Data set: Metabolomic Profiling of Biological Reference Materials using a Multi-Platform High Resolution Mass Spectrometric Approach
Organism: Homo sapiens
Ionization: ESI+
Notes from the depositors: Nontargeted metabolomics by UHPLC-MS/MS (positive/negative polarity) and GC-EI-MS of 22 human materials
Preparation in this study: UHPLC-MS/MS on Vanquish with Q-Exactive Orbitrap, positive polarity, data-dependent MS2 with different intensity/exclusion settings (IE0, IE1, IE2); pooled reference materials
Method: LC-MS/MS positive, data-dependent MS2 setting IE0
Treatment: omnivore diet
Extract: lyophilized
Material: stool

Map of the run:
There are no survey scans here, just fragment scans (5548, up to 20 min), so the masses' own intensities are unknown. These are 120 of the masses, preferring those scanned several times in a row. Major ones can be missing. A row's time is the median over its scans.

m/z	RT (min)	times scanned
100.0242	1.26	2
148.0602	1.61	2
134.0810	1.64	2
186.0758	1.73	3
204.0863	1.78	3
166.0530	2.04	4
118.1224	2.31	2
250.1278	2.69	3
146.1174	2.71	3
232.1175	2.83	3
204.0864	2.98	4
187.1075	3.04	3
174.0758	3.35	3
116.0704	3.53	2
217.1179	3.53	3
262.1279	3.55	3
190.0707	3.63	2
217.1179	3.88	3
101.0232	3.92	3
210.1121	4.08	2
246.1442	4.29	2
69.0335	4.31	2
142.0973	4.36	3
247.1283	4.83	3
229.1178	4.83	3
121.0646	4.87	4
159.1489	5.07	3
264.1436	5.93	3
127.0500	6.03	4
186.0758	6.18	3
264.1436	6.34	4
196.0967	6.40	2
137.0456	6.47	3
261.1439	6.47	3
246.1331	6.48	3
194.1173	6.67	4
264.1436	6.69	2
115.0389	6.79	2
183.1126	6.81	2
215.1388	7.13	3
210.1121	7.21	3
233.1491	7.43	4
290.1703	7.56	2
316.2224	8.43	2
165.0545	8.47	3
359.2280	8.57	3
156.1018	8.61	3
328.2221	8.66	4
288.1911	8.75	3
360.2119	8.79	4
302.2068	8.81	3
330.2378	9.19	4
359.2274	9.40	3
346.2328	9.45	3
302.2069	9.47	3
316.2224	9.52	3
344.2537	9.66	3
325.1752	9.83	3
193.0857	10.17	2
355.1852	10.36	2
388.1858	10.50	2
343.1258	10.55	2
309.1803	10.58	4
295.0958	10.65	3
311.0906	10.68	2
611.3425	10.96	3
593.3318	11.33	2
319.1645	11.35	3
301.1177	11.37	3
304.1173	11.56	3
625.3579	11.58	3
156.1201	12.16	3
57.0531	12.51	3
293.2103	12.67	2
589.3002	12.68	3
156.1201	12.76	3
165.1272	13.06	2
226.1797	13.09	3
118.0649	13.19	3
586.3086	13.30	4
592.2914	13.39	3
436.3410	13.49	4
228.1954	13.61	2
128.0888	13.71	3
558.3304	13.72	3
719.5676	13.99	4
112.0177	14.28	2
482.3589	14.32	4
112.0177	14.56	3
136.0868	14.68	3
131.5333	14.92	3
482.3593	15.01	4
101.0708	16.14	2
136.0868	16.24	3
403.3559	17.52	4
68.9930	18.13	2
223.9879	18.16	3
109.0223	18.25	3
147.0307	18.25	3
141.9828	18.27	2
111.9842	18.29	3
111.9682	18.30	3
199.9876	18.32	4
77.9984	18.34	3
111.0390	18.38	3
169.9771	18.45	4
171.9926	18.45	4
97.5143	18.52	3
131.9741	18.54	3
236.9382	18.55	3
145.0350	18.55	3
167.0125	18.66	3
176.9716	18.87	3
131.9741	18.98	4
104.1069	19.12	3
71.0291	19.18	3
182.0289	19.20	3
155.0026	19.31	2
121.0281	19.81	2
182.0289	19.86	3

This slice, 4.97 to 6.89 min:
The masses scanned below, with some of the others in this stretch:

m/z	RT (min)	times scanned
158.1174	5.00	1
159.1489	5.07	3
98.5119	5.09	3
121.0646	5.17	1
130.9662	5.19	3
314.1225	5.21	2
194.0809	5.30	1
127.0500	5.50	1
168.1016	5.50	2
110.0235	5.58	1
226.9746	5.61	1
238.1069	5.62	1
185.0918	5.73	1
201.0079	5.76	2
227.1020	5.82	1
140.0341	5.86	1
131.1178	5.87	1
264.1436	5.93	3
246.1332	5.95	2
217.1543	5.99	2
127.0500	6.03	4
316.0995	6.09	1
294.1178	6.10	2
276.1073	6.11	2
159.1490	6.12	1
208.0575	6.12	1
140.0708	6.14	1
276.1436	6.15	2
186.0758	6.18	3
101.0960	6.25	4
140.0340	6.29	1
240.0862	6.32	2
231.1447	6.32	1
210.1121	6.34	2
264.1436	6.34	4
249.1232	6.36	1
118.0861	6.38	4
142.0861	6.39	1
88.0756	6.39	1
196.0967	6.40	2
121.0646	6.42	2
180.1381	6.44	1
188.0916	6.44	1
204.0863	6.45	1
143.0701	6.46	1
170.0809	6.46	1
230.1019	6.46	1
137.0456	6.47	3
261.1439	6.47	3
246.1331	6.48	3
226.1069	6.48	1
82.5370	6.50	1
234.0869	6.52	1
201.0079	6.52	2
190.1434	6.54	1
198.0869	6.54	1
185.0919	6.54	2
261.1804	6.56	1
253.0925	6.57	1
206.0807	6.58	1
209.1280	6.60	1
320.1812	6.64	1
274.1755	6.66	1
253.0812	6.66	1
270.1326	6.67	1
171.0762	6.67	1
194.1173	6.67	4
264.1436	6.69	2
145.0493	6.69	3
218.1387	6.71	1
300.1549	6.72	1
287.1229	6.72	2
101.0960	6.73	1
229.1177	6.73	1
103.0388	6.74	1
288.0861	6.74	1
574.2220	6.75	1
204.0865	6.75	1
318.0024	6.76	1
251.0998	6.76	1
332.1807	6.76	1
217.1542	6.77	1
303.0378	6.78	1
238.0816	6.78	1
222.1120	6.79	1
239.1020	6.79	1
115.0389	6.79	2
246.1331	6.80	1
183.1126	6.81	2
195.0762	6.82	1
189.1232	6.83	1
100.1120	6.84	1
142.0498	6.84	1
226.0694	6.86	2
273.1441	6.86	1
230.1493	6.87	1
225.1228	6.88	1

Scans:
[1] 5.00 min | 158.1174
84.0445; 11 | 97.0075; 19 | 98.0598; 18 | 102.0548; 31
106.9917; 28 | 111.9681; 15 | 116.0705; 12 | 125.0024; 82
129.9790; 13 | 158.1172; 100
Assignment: Composition C8H16NO2+; not identified further. This scan alone may not settle the call.

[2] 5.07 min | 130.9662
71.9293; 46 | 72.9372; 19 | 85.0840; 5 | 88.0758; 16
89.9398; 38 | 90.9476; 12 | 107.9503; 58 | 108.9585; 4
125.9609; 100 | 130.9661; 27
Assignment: Reads as inorganic or metal-containing ion.

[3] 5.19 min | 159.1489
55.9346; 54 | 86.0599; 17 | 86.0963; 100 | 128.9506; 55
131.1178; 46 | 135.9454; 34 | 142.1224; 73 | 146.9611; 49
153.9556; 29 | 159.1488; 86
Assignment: Likely C3:0 Cadaverine, CCC(=O)NCCCCCN (C8H18N2O, [M+H]+).

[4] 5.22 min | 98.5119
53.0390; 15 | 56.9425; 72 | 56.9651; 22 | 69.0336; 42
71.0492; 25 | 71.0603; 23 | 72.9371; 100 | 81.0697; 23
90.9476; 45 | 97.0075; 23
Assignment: No confident formula. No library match.

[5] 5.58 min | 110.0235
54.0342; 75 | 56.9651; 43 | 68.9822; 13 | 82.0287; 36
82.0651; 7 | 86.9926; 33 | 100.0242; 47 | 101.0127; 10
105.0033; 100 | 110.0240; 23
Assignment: Neutral losses: CO to 82.0287. Low-mass fragments fit 82.0287 C4H4NO+, 54.0342 C3H4N+. No confident formula. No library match.

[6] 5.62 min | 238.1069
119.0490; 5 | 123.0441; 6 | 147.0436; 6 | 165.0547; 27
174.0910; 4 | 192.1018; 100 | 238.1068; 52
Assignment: [M+H]+ of C12H15NO4; a weak lead is 3-(4-hydroxyphenyl)-2-(2-oxopropylamino)propanoic acid, CC(=O)CNC(Cc1ccc(O)cc1)C(=O)O or something close to it. Likely class: Carboxylic acids and derivatives.
Fragment ions:
238.1068: C12H16NO4+ (precursor)
192.1018: C11H14NO2+
174.0910: C11H12NO+
165.0547: C9H9O3+
147.0436: C9H7O2+
123.0441: C7H7O2+
119.0490: C8H7O+
Structure candidates for C12H15NO4 [M+H]+, most likely first:
3-(4-hydroxyphenyl)-2-(2-oxopropylamino)propanoic acid, CC(=O)CNC(Cc1ccc(O)cc1)C(=O)O (0.44)
other (0.56)

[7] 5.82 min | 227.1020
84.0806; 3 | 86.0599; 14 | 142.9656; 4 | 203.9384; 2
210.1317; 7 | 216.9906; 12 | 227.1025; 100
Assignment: Best ion formula, uncertain: C10H15N2O4+.

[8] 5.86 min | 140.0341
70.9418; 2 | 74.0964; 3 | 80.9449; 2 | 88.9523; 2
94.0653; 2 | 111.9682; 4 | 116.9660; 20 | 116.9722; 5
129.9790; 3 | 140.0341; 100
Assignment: Best ion formula, uncertain: C6H6NO3+.

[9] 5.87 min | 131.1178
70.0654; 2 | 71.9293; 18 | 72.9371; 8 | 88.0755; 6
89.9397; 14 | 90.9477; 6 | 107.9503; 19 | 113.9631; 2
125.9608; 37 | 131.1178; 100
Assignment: Composition C6H15N2O+; not identified further.

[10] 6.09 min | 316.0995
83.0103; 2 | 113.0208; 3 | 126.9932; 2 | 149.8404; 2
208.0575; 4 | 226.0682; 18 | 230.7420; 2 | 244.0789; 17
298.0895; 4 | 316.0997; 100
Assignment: Level 3: C11H19NO8 | [M+Na]+ | N-Acetylmuramic Acid or isomer | CC(=O)NC1C(O)OC(CO)C(O)C1OC(C)C(=O)O. Belongs to Organic oxygen compounds / Organooxygen compounds.
Fragment ions:
316.0997: C11H19NNaO8+ (precursor)
298.0895: C11H17NNaO7+
244.0789: C8H15NNaO6+
226.0682: C8H13NNaO5+
208.0575: C8H11NNaO4+
113.0208: C3H6NaO3+
83.0103: C2H4NaO2+

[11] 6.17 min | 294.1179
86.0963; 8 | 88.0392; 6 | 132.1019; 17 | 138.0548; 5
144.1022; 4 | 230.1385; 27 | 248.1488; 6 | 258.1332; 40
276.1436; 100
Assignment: Appears at about the same time as scan 10, and together they fit one molecule, C11H19NO8, as [M+Na]+ there and [M+H]+ here. The ion is then C11H20NO8+.

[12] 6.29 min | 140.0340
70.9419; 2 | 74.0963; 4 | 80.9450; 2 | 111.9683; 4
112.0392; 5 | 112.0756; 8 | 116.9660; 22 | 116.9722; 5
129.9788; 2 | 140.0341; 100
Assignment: Best ion formula, uncertain: C6H6NO3+.

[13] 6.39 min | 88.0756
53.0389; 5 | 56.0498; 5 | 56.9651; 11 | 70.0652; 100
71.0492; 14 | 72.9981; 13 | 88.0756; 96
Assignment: C4H10NO+; most likely C4H9NO as [M+H]+. No structure assigned.
Fragment ions:
88.0756: C4H10NO+ (precursor)
71.0492: C4H7O+
70.0652: C4H8N+
56.0498: C3H6N+
53.0389: C4H5+
Structure candidates for C4H9NO [M+H]+, most likely first:
3-iminobutan-2-ol, CC(=N)C(C)O (0.10)
4-iminobutan-2-ol, CC(O)CC=N (0.08)
4-iminobutan-1-ol, N=CCCCO (0.05)
other (0.77)

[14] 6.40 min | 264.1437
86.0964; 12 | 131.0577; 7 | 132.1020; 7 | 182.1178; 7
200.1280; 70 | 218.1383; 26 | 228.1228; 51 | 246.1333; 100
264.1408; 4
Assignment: Level 3: related to the [M+H]+ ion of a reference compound, CC(C)CC(NC(C=O)C(O)C(O)C(O)CO)C(=O)O, with -CH2O (-30.0106 Da). Likely C11H21NO6, observed as [M+H]+. The scaffold is a hypothesis.
Fragment ions:
264.1408: C11H22NO6+ (precursor)
246.1333: C11H20NO5+
228.1228: C11H18NO4+
218.1383: C10H20NO4+
200.1280: C10H18NO3+
182.1178: C10H16NO2+
132.1020: C6H14NO2+
86.0964: C5H12N+

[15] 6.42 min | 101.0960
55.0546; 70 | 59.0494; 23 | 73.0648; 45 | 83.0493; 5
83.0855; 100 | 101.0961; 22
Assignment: C6H13O+; most likely C6H12O as [M+H]+. No structure assigned.
Fragment ions:
101.0961: C6H13O+ (precursor)
83.0855: C6H11+
73.0648: C4H9O+
59.0494: C3H7O+
55.0546: C4H7+

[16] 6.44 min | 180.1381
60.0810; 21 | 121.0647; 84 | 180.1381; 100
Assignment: Likely Candicine, C[N+](C)(C)CCc1ccc(O)cc1 (C11H18NO, [M]+).
Fragment ions:
180.1381: C11H18NO+ (precursor)
121.0647: C8H9O+ (*CCc1ccc(O)cc1)
60.0810: C3H10N+ protonated trimethylamine
Structure candidates for C11H18NO [M]+, most likely first:
Candicine, C[N+](C)(C)CCc1ccc(O)cc1 (0.88)
other (0.12)

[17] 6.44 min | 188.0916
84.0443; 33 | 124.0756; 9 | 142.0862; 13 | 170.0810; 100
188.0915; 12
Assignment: C8H14NO4+; most likely C8H13NO4 as [M+H]+. No structure assigned. Likely class: Carboxylic acids and derivatives.
Fragment ions:
188.0915: C8H14NO4+ (precursor)
170.0810: C8H12NO3+
142.0862: C7H12NO2+
124.0756: C7H10NO+
84.0443: C4H6NO+
Structure candidates for C8H13NO4 [M+H]+, most likely first:
4-amino-5-oxo-5-prop-2-enoxypentanoic acid, C=CCOC(=O)C(N)CCC(=O)O (0.10)
2-(prop-2-enylamino)pentanedioic acid, C=CCNC(CCC(=O)O)C(=O)O (0.05)
other (0.85)

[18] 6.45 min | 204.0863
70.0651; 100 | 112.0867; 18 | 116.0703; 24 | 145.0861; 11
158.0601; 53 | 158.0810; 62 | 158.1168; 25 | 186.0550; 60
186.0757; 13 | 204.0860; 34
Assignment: C8H14NO5+; most likely C8H13NO5 as [M+H]+. No structure assigned. Likely class: Carboxylic acids and derivatives.
Fragment ions:
204.0860: C8H14NO5+ (precursor)
186.0757: C8H12NO4+
158.0810: C7H12NO3+
145.0861: C7H13O3+
116.0703: C5H10NO2+
70.0651: C4H8N+
Structure candidates for C8H13NO5 [M+H]+, most likely first:
1-(2,3-dihydroxypropanoyl)pyrrolidine-2-carboxylic acid, O=C(O)C1CCCN1C(=O)C(O)CO (in silico) (0.09)
O=C(O)C(CO)N1CCCC1C(=O)O (in silico) (0.03)
other (0.88)

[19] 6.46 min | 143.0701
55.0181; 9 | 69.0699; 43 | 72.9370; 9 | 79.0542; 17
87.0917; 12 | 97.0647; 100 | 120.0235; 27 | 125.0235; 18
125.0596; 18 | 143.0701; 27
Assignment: C7H11O3+; most likely C7H10O3 as [M+H]+. No structure assigned.
Fragment ions:
143.0701: C7H11O3+ (precursor)
125.0596: C7H9O2+
97.0647: C6H9O+
79.0542: C6H7+
69.0699: C5H9+
55.0181: C3H3O+

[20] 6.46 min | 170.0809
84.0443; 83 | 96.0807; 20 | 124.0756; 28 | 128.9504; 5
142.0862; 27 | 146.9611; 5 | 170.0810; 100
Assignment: Appears at about the same time as scan 17, and together they fit one molecule, C8H13NO4, as [M+H]+ there and [M+H-H2O]+ here. That would make the ion C8H12NO3+.
Fragment ions:
170.0810: C8H12NO3+ (precursor)
142.0862: C7H12NO2+
124.0756: C7H10NO+
96.0807: C6H10N+
84.0443: C4H6NO+

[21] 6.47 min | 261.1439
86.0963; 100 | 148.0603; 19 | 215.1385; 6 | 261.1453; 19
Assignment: C11H20N2O5, [M+H]+: Leu-Glu or an isomer (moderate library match). C(CC(NC(=O)C(N)CC(C)C)C(=O)O)C(=O)O The isomer Isoleucylglutamate (CCC(C)C(N)C(=O)NC(CCC(=O)O)C(=O)O) fits about as well. Class: Carboxylic acids and derivatives.
Fragment ions:
261.1453: C11H21N2O5+ (precursor)
215.1385: C10H19N2O3+
148.0603: C5H10NO4+
86.0963: C5H12N+

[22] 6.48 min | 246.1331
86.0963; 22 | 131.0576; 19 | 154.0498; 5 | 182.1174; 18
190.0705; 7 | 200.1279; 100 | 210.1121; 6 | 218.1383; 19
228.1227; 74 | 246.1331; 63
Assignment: Composition C11H20NO5+; not identified further. Likely class: Carboxylic acids and derivatives.
Fragment ions:
246.1331: C11H20NO5+ (precursor)
228.1227: C11H18NO4+
218.1383: C10H20NO4+
210.1121: C11H16NO3+
200.1279: C10H18NO3+
190.0705: C7H12NO5+
182.1174: C10H16NO2+
86.0963: C5H12N+

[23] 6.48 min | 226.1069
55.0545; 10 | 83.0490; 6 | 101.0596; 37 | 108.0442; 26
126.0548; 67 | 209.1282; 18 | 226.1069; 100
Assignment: C11H16NO4+; most likely C11H15NO4 as [M+H]+. No structure assigned.
Fragment ions:
226.1069: C11H16NO4+ (precursor)
126.0548: C6H8NO2+
108.0442: C6H6NO+
101.0596: C5H9O2+
83.0490: C5H7O+
55.0545: C4H7+

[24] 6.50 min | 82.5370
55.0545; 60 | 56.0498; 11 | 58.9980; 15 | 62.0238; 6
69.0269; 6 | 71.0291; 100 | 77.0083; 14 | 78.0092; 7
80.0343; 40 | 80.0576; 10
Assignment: No confident formula. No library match.

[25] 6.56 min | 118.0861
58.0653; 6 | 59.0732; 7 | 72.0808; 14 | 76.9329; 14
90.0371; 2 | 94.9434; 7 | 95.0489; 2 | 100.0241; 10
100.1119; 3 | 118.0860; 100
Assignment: Composition C5H12NO2+; not identified further.

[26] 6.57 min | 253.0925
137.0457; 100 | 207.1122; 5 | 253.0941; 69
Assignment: [M+H]+ of C10H12N4O4; a weak lead is Deoxyinosine, O=c1[nH]cnc2c1ncn2C1CC(O)C(CO)O1 or something close to it.
Fragment ions:
253.0941: C10H13N4O4+ (precursor)
137.0457: C5H5N4O+
Structure candidates for C10H12N4O4 [M+H]+, most likely first:
Deoxyinosine, O=c1[nH]cnc2c1ncn2C1CC(O)C(CO)O1 (0.18)
O=c1[nH]cnc2c1ncn2C1COC(CO)C1O (0.03)
other (0.79)

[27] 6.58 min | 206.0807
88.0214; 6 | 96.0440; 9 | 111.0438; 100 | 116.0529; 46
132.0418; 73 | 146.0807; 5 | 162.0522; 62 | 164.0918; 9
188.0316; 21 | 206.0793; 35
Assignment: Low-mass fragments fit 111.0438 C6H7O2+, 96.0440 C5H6NO+. No confident formula. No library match.

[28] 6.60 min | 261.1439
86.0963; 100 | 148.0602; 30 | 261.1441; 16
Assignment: Likely Leu-Glu, CC(C)CC(N)C(=O)NC(CCC(=O)O)C(=O)O or a close isomer (C11H20N2O5, [M+H]+). Likely class: Carboxylic acids and derivatives.
Fragment ions:
261.1441: C11H21N2O5+ (precursor)
148.0602: C5H10NO4+
86.0963: C5H12N+

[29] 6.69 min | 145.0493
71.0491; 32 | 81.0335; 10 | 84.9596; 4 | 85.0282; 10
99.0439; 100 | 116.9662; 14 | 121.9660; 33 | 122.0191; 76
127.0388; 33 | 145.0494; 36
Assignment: Composition C6H9O4+; not identified further.
Fragment ions:
145.0494: C6H9O4+ (precursor)
127.0388: C6H7O3+
99.0439: C5H7O2+
85.0282: C4H5O2+
81.0335: C5H5O+
71.0491: C4H7O+

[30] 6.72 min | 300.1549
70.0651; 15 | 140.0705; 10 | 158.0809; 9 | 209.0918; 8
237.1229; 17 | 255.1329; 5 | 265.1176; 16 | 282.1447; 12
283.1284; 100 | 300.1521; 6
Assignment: C13H22N3O5+; most likely C13H21N3O5 as [M+H]+. No structure assigned.
Fragment ions:
300.1521: C13H22N3O5+ (precursor)
283.1284: C13H19N2O5+
282.1447: C13H20N3O4+
265.1176: C13H17N2O4+
255.1329: C12H19N2O4+
237.1229: C12H17N2O3+
209.0918: C10H13N2O3+
158.0809: C7H12NO3+
140.0705: C7H10NO2+
70.0651: C4H8N+

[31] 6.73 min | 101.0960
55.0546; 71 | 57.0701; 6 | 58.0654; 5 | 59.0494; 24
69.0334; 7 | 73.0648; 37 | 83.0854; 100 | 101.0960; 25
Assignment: C6H13O+; most likely C6H12O as [M+H]+. No structure assigned.
Fragment ions:
101.0960: C6H13O+ (precursor)
83.0854: C6H11+
73.0648: C4H9O+
59.0494: C3H7O+
57.0701: C4H9+
55.0546: C4H7+

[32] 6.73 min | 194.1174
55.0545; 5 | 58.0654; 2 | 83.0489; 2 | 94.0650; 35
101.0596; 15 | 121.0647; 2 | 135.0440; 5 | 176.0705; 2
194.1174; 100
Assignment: Composition C11H16NO2+; not identified further.
Fragment ions:
194.1174: C11H16NO2+ (precursor)
135.0440: C8H7O2+
121.0647: C8H9O+
101.0596: C5H9O2+
94.0650: C6H8N+
83.0489: C5H7O+
58.0654: C3H8N+
55.0545: C4H7+

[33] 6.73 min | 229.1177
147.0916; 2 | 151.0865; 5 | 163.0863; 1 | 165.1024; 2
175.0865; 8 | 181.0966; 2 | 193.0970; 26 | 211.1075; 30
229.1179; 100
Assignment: C10H17N2O4+; most likely C10H16N2O4 as [M+H]+. No structure assigned.
Fragment ions:
229.1179: C10H17N2O4+ (precursor)
211.1075: C10H15N2O3+
193.0970: C10H13N2O2+
181.0966: C9H13N2O2+
175.0865: C10H11N2O+
165.1024: C9H13N2O+
163.0863: C9H11N2O+
151.0865: C8H11N2O+
147.0916: C9H11N2+

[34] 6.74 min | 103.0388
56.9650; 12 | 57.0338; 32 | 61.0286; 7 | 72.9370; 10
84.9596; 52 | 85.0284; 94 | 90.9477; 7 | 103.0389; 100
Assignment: C4H7O3+; most likely C4H6O3 as [M+H]+. No structure assigned.
Fragment ions:
103.0389: C4H7O3+ (precursor)
85.0284: C4H5O2+
61.0286: C2H5O2+
57.0338: C3H5O+
Structure candidates for C4H6O3 [M+H]+, most likely first:
Acetoacetic acid, CC(=O)CC(=O)O (0.09)
O=C1CC(O)CO1 (0.06)
3,4-dihydroxybut-3-en-2-one, CC(=O)C(O)=CO (0.05)
other (0.80)

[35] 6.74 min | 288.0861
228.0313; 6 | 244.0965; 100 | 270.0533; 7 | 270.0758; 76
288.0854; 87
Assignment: C15H14NO5+; most likely C15H13NO5 as [M+H]+. No structure assigned.
Fragment ions:
288.0854: C15H14NO5+ (precursor)
270.0758: C15H12NO4+
244.0965: C14H14NO3+

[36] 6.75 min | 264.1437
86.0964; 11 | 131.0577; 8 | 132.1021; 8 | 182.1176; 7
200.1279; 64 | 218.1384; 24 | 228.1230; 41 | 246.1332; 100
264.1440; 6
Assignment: Level 3: related to the [M+H]+ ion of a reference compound, CC(C)CC(NC(C=O)C(O)C(O)C(O)CO)C(=O)O, with -CH2O (-30.0106 Da). Formula C11H21NO6, [M+H]+. The formula is firmer than the structure.
Fragment ions:
264.1440: C11H22NO6+ (precursor)
246.1332: C11H20NO5+
228.1230: C11H18NO4+
218.1384: C10H20NO4+
200.1279: C10H18NO3+
182.1176: C10H16NO2+
132.1021: C6H14NO2+
86.0964: C5H12N+

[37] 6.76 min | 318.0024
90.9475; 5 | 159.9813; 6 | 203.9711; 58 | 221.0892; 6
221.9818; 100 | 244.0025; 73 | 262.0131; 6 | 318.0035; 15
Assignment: Reads as iron adduct ion (FeC10H14O8+).

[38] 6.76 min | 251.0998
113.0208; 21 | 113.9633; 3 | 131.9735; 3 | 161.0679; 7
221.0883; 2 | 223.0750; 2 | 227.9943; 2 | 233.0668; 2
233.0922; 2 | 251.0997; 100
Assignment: Appears at about the same time as scan 33, and the two masses fit one molecule, C10H16N2O4, as [M+H]+ there and [M+Na]+ here. That would make the ion C10H16N2NaO4+.
Fragment ions:
251.0997: C10H16N2NaO4+ (precursor)
161.0679: C7H10N2NaO+
113.0208: C3H6NaO3+

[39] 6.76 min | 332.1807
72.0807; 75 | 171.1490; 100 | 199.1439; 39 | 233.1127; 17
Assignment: C14H26N3O6+; most likely C14H25N3O6 as [M+H]+. No structure assigned. Likely class: Polypeptides.
Fragment ions:
233.1127: C9H17N2O5+
199.1439: C10H19N2O2+
171.1490: C9H19N2O+
72.0807: C4H10N+
Structure candidates for C14H25N3O6 [M+H]+, most likely first:
Val-Val-Asp, CC(C)C(N)C(=O)NC(C(=O)NC(CC(=O)O)C(=O)O)C(C)C (0.48)
other (0.52)

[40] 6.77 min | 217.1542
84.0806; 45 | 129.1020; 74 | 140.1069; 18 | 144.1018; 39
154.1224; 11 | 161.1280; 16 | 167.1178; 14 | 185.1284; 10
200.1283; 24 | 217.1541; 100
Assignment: C10H21N2O3+; most likely C10H20N2O3 as [M+H]+. No structure assigned.
Fragment ions:
217.1541: C10H21N2O3+ (precursor)
200.1283: C10H18NO3+
185.1284: C9H17N2O2+
167.1178: C9H15N2O+
161.1280: C7H17N2O2+
154.1224: C9H16NO+
144.1018: C7H14NO2+
140.1069: C8H14NO+
129.1020: C6H13N2O+
84.0806: C5H10N+
Structure candidates for C10H20N2O3 [M+H]+, most likely first:
Lys-C4:0, CCCC(=O)NC(CCCCN)C(=O)O (0.06)
methyl (2S)-6-amino-2-(propanoylamino)hexanoate, CCC(=O)NC(CCCCN)C(=O)OC (0.05)
other (0.89)

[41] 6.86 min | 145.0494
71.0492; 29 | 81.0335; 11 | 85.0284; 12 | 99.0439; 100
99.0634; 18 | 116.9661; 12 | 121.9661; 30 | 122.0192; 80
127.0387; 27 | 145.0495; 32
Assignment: Composition C6H9O4+; not identified further.
Fragment ions:
145.0495: C6H9O4+ (precursor)
127.0387: C6H7O3+
99.0439: C5H7O2+
85.0284: C4H5O2+
81.0335: C5H5O+
71.0492: C4H7O+

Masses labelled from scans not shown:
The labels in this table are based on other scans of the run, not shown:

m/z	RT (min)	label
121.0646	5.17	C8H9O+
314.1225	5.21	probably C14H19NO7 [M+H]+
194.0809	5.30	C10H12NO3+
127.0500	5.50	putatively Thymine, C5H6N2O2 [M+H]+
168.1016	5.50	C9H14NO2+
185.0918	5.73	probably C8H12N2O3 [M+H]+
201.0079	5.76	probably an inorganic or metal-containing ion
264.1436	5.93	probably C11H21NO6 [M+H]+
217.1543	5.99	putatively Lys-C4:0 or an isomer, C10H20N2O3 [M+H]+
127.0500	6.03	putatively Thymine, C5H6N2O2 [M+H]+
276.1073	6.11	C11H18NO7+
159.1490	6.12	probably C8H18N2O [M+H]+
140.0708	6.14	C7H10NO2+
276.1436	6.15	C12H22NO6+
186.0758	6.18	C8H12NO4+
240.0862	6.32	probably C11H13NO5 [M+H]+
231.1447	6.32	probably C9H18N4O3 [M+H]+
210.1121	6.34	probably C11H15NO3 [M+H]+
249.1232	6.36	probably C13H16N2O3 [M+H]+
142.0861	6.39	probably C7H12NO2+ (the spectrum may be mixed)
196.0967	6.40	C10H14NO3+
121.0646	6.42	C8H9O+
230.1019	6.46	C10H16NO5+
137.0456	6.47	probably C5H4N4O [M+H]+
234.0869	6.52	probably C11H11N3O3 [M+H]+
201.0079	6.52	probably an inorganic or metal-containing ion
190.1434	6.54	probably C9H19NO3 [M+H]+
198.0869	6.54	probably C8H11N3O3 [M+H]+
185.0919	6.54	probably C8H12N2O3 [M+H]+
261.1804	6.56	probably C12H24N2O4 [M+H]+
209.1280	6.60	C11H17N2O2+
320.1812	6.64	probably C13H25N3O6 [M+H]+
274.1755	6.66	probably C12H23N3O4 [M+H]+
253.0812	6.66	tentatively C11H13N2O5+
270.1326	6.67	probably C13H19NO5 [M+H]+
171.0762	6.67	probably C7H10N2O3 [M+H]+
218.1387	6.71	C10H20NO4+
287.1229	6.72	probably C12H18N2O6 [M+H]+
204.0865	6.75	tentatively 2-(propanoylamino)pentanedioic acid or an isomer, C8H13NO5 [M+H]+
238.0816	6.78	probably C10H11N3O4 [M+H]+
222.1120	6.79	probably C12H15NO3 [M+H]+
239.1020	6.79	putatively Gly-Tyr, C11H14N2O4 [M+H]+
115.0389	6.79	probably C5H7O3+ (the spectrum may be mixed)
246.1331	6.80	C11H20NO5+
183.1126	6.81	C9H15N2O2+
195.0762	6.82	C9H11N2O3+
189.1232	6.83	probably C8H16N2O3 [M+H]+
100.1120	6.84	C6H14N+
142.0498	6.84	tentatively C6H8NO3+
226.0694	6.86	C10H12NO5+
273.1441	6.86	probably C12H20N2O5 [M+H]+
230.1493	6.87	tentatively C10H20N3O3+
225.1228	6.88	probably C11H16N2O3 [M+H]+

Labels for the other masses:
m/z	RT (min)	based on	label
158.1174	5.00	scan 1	probably C8H16NO2+
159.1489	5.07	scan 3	likely C3:0 Cadaverine, C8H18N2O [M+H]+
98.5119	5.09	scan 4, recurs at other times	unknown (perhaps background, or a peak's tail)
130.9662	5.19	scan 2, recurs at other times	probably an inorganic or metal-containing ion (perhaps background, or a peak's tail)
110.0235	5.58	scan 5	unknown
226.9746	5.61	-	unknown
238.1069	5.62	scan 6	tentatively 3-(4-hydroxyphenyl)-2-(2-oxopropylamino)propanoic acid or an isomer, C12H15NO4 [M+H]+
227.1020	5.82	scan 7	tentatively C10H15N2O4+
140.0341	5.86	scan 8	tentatively C6H6NO3+
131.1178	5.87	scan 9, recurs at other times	probably C6H15N2O+ (perhaps background, or a peak's tail)
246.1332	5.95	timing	probably [M+H-H2O]+ of the molecule that gives 264.1436 (C11H21NO6)
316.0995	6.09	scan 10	tentatively N-Acetylmuramic Acid or an isomer, C11H19NO8 [M+Na]+
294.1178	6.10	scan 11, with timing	probably [M+H]+ of the molecule that gives 316.0995 (tentatively N-Acetylmuramic Acid or an isomer)
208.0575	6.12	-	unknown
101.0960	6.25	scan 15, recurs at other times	probably C6H12O [M+H]+ (perhaps background, or a peak's tail)
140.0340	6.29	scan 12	tentatively C6H6NO3+
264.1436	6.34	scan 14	probably C11H21NO6 [M+H]+
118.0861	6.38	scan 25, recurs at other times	probably C5H12NO2+ (perhaps background, or a peak's tail)
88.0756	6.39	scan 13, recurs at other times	probably C4H9NO [M+H]+ (perhaps background, or a peak's tail)
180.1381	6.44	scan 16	likely Candicine, C11H18NO [M]+
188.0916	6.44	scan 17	probably C8H13NO4 [M+H]+
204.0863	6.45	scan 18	probably C8H13NO5 [M+H]+
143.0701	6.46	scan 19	probably C7H10O3 [M+H]+
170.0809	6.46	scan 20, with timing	probably [M+H-H2O]+ of the molecule that gives 188.0916 (C8H13NO4)
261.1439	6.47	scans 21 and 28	likely Leu-Glu or an isomer, C11H20N2O5 [M+H]+
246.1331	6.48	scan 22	C11H20NO5+
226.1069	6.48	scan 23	probably C11H15NO4 [M+H]+
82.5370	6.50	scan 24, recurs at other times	unknown (perhaps background, or a peak's tail)
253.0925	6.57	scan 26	tentatively Deoxyinosine or an isomer, C10H12N4O4 [M+H]+
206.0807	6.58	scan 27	unknown
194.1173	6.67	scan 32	C11H16NO2+
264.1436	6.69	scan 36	probably C11H21NO6 [M+H]+
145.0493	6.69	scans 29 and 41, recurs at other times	C6H9O4+ (perhaps background, or a peak's tail)
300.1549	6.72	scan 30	probably C13H21N3O5 [M+H]+
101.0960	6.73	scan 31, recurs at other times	probably C6H12O [M+H]+ (perhaps background, or a peak's tail)
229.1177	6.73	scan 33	probably C10H16N2O4 [M+H]+
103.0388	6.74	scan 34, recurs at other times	probably C4H6O3 [M+H]+ (perhaps background, or a peak's tail)
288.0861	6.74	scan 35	probably C15H13NO5 [M+H]+
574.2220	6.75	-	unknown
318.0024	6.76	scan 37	probably an iron adduct ion
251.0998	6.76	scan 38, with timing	probably [M+Na]+ of the molecule that gives 229.1177 (C10H16N2O4)
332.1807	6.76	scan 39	probably C14H25N3O6 [M+H]+
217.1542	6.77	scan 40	probably C10H20N2O3 [M+H]+
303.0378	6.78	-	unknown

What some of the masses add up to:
- At 5.93 min, 2 masses probably come from one molecule, C11H21NO6: 264.1436 [M+H]+ and 246.1332 [M+H-H2O]+.
- At 6.09 min, 2 masses probably come from one molecule, tentatively N-Acetylmuramic Acid or an isomer (C11H19NO8): 316.0995 [M+Na]+ and 294.1178 [M+H]+.
- At 6.44 min, 2 masses probably come from one molecule, C8H13NO4: 188.0916 [M+H]+ and 170.0809 [M+H-H2O]+.
- At 6.73 min, 2 masses probably come from one molecule, C10H16N2O4: 229.1177 [M+H]+ and 251.0998 [M+Na]+.